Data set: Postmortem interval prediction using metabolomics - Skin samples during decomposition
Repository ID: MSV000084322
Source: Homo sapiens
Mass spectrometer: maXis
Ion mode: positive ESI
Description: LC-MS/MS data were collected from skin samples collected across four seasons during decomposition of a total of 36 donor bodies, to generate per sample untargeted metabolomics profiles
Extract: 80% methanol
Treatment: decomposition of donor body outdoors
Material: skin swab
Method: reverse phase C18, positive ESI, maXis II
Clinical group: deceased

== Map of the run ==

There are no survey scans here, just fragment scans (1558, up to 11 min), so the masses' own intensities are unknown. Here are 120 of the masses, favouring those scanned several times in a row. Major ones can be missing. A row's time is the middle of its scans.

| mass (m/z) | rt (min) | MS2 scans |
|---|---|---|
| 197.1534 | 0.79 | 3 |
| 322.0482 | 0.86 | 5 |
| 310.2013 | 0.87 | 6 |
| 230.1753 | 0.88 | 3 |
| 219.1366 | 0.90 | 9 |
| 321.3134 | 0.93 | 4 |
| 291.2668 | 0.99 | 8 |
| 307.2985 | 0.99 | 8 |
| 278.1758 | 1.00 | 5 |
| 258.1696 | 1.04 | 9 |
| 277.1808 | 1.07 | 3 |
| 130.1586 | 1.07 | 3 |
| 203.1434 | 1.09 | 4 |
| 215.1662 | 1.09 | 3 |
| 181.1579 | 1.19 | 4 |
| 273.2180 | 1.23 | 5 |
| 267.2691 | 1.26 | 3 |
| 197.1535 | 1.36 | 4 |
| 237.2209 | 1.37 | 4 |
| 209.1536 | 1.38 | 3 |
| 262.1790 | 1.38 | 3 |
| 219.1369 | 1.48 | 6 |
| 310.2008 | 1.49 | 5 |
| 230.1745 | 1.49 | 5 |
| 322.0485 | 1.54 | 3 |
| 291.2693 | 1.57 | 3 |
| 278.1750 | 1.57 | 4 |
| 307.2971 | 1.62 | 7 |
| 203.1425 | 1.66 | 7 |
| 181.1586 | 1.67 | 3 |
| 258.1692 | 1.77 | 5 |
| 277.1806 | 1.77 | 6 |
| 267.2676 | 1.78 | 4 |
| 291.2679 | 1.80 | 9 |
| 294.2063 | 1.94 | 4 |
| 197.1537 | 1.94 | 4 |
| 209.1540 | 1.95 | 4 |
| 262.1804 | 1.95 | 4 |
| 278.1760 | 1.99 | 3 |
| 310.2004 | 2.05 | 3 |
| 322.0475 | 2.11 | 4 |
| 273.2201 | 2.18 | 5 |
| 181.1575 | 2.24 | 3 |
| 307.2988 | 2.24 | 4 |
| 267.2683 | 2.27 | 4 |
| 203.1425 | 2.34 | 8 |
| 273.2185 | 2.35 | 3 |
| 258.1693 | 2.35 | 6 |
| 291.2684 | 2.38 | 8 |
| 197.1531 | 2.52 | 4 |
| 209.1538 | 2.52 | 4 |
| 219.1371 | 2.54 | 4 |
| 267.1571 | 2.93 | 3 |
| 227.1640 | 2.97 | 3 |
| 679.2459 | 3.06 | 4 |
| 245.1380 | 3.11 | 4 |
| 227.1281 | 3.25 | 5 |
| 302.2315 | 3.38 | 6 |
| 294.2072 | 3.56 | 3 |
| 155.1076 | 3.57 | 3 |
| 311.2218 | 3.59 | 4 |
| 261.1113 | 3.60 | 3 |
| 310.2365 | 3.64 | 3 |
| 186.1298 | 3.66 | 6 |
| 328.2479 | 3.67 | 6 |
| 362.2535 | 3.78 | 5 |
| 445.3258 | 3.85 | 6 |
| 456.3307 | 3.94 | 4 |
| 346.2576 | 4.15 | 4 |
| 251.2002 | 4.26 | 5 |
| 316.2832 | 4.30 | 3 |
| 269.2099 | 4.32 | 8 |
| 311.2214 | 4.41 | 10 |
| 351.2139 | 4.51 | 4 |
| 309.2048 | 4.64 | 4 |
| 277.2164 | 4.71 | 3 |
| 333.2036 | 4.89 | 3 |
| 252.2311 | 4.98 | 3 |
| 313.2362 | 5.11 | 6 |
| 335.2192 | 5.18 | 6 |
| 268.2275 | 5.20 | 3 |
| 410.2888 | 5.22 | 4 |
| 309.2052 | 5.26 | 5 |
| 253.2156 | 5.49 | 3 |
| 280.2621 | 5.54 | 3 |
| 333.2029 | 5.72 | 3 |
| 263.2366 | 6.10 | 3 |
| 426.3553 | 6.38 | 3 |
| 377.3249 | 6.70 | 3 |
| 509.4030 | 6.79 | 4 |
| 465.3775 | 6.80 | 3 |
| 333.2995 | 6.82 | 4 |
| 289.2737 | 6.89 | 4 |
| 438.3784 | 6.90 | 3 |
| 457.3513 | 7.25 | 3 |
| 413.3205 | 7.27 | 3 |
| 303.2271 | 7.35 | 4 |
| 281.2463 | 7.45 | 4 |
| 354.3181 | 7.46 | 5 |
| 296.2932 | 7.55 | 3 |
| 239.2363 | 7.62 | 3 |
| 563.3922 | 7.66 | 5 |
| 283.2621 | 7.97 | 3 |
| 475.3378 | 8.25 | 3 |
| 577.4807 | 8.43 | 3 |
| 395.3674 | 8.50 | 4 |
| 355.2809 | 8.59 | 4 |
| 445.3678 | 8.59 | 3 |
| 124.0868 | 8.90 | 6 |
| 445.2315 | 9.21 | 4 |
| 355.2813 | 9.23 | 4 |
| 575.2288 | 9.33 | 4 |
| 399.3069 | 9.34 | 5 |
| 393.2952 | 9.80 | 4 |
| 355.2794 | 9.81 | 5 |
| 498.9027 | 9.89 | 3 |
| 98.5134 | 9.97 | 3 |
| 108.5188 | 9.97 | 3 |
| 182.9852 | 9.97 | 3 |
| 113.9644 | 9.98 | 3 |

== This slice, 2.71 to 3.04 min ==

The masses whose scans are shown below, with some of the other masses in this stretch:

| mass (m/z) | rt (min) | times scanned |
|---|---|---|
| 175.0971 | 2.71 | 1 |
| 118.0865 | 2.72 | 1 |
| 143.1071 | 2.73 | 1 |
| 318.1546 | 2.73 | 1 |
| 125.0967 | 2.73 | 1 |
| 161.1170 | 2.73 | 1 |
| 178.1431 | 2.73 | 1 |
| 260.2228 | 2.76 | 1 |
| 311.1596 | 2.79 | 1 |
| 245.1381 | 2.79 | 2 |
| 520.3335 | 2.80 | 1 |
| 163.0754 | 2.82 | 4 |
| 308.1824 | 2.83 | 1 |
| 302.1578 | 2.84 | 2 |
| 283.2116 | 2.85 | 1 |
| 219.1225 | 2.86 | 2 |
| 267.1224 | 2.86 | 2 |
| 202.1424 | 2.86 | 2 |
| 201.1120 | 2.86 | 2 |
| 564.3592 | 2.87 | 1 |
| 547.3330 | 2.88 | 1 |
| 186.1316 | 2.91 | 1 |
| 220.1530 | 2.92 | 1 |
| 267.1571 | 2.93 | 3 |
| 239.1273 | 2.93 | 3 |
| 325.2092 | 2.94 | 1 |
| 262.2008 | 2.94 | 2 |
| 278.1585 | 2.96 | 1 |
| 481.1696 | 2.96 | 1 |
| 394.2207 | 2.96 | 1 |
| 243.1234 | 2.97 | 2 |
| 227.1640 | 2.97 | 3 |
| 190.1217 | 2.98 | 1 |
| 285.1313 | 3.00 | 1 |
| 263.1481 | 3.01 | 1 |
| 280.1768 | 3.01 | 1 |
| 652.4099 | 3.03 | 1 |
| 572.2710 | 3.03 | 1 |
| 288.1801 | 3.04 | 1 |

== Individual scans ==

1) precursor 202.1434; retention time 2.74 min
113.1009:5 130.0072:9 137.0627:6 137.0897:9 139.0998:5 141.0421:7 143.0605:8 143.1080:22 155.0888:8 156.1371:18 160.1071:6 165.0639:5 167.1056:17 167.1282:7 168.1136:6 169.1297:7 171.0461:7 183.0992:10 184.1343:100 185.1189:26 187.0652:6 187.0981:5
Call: The ion is C10H20NO3+. Confidence 0.95.
Annotated peaks:
143.1080 C8H15O2+ (C2H5NO lost)
156.1371 C9H18NO+ (CH2O2 lost)
167.1056 C10H15O2+ (H2O + NH3 lost)
184.1343 C10H18NO2+ (H2O lost)
185.1189 C10H17O3+ (NH3 lost)

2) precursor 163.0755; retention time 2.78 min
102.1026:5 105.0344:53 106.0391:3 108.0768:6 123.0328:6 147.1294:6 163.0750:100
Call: Tentative composition C10H11O2+. Possibly formed in the source. Confidence 0.52.
Annotated peaks:
105.0344 C7H5O+ (C3H6O lost)
163.0750 C10H11O2+ precursor

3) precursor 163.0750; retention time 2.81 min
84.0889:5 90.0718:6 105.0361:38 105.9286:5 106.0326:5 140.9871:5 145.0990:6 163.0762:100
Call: The ion is C10H11O2+. This scan alone may not settle the call.

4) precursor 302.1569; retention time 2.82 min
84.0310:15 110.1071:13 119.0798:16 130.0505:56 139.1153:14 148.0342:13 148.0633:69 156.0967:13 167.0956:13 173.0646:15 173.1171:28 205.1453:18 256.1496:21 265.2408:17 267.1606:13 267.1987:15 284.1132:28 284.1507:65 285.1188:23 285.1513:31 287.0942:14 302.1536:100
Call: Losses from the precursor: C5H7NO3 to 173.1171. Small ions: 119.0798 C4H11N2O2+. Formula: undetermined. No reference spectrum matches.

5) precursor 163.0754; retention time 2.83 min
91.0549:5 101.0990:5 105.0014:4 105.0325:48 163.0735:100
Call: Tentative composition C10H11O2+. Possibly formed in the source. Confidence 0.87.
Annotated peaks:
91.0549 C7H7+ (C3H4O2 lost)
105.0325 C7H5O+ (C3H6O lost)

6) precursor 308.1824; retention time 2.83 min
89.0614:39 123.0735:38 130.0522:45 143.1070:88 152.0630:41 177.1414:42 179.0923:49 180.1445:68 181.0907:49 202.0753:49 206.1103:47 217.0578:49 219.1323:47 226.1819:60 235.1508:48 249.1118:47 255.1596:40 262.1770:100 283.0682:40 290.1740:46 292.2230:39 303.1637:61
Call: Tentative composition C15H27NNaO4+. This ion alone may not settle the call.

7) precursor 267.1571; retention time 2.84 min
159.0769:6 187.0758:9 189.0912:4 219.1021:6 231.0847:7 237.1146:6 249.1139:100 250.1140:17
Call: Tentative composition C15H23O4+. This scan alone may not settle the call. Some main peaks are unassigned, so the spectrum may be mixed.

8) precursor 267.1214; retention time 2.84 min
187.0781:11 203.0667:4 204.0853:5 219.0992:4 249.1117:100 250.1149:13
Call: Tentatively fepitrizol, Cn1nc(-c2cccnc2)nc1-c1ccccc1CO (C15H14N4O, [M+H]+). This scan alone may not settle the call. Confidence 0.66.
Possible structures for C15H14N4O [M+H]+ (probability):
fepitrizol, Cn1nc(-c2cccnc2)nc1-c1ccccc1CO, p=66%
something else, p=34%
Annotated peaks:
249.1117 C15H13N4+ (H2O lost)

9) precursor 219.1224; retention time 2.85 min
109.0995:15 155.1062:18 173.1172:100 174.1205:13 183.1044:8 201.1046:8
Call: Tentative composition C10H19O5+. This scan alone may not settle the call. Confidence 0.79.
Annotated peaks:
109.0995 C8H13+
155.1062 C9H15O2+ (CH2O2 + H2O lost)
173.1172 C9H17O3+ (CH2O2 lost)

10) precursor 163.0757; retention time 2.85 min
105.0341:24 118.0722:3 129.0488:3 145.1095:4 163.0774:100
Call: Tentative composition C10H11O2+. Possibly formed in the source. Confidence 0.89.
Annotated peaks:
105.0341 C7H5O+ (C3H6O lost)
163.0774 C10H11O2+ precursor

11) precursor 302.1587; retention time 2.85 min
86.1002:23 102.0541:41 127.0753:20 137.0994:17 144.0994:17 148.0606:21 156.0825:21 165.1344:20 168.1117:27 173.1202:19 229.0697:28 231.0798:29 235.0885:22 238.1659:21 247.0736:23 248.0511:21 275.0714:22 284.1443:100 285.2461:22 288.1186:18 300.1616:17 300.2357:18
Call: The ion is C14H24NO6+. This scan alone may not settle the call. Some main peaks are unassigned, so the spectrum may be mixed.

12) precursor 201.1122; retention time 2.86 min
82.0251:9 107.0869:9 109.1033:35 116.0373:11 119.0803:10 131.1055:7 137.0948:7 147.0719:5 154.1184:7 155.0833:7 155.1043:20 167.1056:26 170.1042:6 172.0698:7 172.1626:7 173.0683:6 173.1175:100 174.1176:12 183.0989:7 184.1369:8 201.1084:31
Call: Tentative composition C10H17O4+. This scan alone may not settle the call.

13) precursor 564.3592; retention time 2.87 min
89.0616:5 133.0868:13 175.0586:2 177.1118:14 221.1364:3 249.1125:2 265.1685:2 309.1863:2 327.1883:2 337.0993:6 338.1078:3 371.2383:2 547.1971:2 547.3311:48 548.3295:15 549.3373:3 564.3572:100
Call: The ion is C24H54NO13+. Confidence 1.00.
Annotated peaks:
133.0868 C6H13O3+
175.0586 C7H11O5+
177.1118 C8H17O4+
221.1364 C10H21O5+
249.1125 C14H17O4+
309.1863 C21H25O2+
337.0993 C9H21O13+
547.3311 C24H51O13+ (NH3 lost)
548.3295 C23H50NO13+ (CH4 lost)
564.3572 C24H54NO13+ precursor

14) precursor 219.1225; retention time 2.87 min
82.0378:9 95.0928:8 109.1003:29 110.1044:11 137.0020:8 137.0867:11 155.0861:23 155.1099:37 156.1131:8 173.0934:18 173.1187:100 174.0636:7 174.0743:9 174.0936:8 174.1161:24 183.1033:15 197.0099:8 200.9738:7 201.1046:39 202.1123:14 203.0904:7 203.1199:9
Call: The ion is C10H19O5+. This scan alone may not settle the call.

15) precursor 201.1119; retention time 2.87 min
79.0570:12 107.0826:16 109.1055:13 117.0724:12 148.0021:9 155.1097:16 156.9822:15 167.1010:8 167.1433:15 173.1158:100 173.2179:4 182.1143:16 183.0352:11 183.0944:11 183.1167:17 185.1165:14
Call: Tentative composition C10H17O4+.

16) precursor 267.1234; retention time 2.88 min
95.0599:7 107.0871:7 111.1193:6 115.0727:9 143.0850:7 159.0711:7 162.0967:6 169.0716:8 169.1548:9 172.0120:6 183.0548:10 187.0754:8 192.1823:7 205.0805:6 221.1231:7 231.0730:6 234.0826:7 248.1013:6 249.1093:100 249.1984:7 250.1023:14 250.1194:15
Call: Tentative composition C15H15N4O+. This scan alone may not settle the call.

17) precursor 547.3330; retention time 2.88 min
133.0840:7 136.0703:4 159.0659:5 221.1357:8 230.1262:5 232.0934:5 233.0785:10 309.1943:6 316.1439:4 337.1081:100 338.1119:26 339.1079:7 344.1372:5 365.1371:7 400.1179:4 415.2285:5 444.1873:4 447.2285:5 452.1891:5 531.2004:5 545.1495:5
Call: The ion is C24H51O13+. This scan alone may not settle the call. Some main peaks are unassigned, so the spectrum may be mixed.

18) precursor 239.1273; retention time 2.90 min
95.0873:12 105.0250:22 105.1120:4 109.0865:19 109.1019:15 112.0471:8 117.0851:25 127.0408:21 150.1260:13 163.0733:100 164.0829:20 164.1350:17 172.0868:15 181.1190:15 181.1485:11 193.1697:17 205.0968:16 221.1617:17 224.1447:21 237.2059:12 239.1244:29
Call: Tentative composition C13H19O4+. This scan alone may not settle the call.

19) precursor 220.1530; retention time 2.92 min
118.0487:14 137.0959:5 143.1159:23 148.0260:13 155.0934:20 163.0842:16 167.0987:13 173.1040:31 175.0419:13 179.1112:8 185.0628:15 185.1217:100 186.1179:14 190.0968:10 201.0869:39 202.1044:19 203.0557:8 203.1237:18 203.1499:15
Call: Tentative composition C10H22NO4+. This ion alone may not settle the call.

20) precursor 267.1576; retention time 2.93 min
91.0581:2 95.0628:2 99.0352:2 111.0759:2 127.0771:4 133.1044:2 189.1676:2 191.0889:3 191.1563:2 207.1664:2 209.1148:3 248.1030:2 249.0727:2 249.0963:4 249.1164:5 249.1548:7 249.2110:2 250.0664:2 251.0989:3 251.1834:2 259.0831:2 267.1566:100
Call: Tentative composition C15H23O4+. This scan alone may not settle the call.

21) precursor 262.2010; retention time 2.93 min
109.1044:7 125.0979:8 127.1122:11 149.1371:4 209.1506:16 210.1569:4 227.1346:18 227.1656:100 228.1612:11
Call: Tentative composition C13H28NO4+. Confidence 0.81.
Annotated peaks:
125.0979 C8H13O+
127.1122 C8H15O+
227.1656 C13H23O3+ (H2O + NH3 lost)
228.1612 C12H22NO3+

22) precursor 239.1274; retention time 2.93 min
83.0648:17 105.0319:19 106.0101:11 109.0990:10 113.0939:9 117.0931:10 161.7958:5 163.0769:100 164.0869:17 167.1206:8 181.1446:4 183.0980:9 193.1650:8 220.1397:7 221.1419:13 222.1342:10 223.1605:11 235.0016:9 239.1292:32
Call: Tentative composition C13H19O4+. Confidence 0.55.
Possible structures for C13H18O4 [M+H]+ (probability):
1-(2-hydroxypropoxy)propan-2-yl benzoate, CC(O)COCC(C)OC(=O)c1ccccc1, p=38%
something else, p=62%
Annotated peaks:
105.0319 C7H5O+
163.0769 C10H11O2+ (C3H8O2 lost)
239.1292 C13H19O4+ precursor

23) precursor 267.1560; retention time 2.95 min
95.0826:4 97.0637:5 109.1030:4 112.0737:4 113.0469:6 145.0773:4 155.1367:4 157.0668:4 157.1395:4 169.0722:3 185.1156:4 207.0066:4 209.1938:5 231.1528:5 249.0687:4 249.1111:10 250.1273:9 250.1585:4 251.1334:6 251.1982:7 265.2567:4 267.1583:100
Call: Tentative composition C15H23O4+. This scan alone may not settle the call.

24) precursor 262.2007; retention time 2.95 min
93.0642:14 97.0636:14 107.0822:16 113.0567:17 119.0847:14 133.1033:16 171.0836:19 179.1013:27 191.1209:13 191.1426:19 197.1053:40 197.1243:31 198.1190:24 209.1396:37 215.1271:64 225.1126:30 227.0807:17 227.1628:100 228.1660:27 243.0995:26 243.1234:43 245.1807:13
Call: The ion is C13H28NO4+. This scan alone may not settle the call. Some main peaks are unassigned, so the spectrum may be mixed.

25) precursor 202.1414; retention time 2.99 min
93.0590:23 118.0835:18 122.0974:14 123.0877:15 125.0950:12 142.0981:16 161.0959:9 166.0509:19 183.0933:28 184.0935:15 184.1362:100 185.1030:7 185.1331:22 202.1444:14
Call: Tentative composition C10H20NO3+. This scan alone may not settle the call. Some main peaks are unassigned, so the spectrum may be mixed.

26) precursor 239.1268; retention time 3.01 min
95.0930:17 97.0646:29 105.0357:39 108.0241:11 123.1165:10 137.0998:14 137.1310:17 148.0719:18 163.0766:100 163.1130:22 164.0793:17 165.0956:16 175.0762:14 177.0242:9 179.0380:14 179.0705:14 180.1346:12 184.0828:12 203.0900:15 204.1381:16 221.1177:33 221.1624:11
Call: Likely formula C13H18O4 ([M+H]+, ion C13H19O4+). This scan alone may not settle the call. Confidence 0.93.
Annotated peaks:
97.0646 C6H9O+
123.1165 C9H15+
137.1310 C10H17+
163.0766 C10H11O2+ (C3H8O2 lost)
163.1130 C11H15O+ (C2H4O3 lost)
175.0762 C11H11O2+
179.0705 C10H11O3+ (C3H8O lost)
221.1177 C13H17O3+ (H2O lost)

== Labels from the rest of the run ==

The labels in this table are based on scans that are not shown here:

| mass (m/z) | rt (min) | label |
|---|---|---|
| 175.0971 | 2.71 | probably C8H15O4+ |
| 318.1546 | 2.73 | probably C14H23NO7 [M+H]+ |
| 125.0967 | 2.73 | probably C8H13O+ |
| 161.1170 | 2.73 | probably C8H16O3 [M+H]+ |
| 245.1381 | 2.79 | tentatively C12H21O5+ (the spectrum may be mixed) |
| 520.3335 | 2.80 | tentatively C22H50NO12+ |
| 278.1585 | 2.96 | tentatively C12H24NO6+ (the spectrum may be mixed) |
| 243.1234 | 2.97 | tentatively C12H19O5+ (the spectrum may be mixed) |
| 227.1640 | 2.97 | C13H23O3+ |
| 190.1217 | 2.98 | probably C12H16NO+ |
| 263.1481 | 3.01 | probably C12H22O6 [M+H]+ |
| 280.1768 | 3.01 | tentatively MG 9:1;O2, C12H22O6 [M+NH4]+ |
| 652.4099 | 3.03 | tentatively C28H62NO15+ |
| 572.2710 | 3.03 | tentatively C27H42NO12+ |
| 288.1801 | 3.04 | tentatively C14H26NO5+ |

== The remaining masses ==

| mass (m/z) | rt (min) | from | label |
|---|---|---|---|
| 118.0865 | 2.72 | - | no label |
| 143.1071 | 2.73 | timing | probably [M+H-H2O]+ of the molecule that gives 161.1170 (C8H16O3) |
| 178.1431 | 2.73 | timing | probably [M+NH4]+ of the molecule that gives 161.1170 (C8H16O3) |
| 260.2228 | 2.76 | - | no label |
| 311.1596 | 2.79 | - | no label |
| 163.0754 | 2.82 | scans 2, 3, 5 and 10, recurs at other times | tentatively C10H11O2+ (perhaps background, or a peak's tail) |
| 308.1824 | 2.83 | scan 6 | tentatively C15H27NNaO4+ |
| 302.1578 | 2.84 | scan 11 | probably C14H24NO6+ (the spectrum may be mixed) |
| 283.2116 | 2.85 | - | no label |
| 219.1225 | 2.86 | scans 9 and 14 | tentatively C10H19O5+ |
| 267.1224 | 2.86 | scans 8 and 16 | tentatively fepitrizol, C15H14N4O [M+H]+ |
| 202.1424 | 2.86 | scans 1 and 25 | C10H20NO3+ |
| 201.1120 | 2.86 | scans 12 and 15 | tentatively C10H17O4+ |
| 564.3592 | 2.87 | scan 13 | C24H54NO13+ |
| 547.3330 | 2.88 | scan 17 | probably C24H51O13+ (the spectrum may be mixed) |
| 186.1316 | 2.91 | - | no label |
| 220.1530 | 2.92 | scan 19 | tentatively C10H22NO4+ |
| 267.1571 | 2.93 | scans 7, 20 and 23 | tentatively C15H23O4+ (the spectrum may be mixed) |
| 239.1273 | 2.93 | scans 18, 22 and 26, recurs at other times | probably C13H18O4 [M+H]+ (perhaps background, or a peak's tail) |
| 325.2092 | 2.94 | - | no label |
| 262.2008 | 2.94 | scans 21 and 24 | tentatively C13H28NO4+ |
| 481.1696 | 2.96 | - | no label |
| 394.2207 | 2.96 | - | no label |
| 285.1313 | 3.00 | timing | probably [M+Na]+ of the molecule that gives 280.1768 (tentatively MG 9:1;O2) |

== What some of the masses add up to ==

- At 2.73 min, 3 masses probably come from one molecule, C8H16O3: 161.1170 [M+H]+, 178.1431 [M+NH4]+ and 143.1071 [M+H-H2O]+.
- At 3.01 min, 2 masses probably come from one molecule, tentatively MG 9:1;O2 (C12H22O6): 280.1768 [M+NH4]+ and 285.1313 [M+Na]+.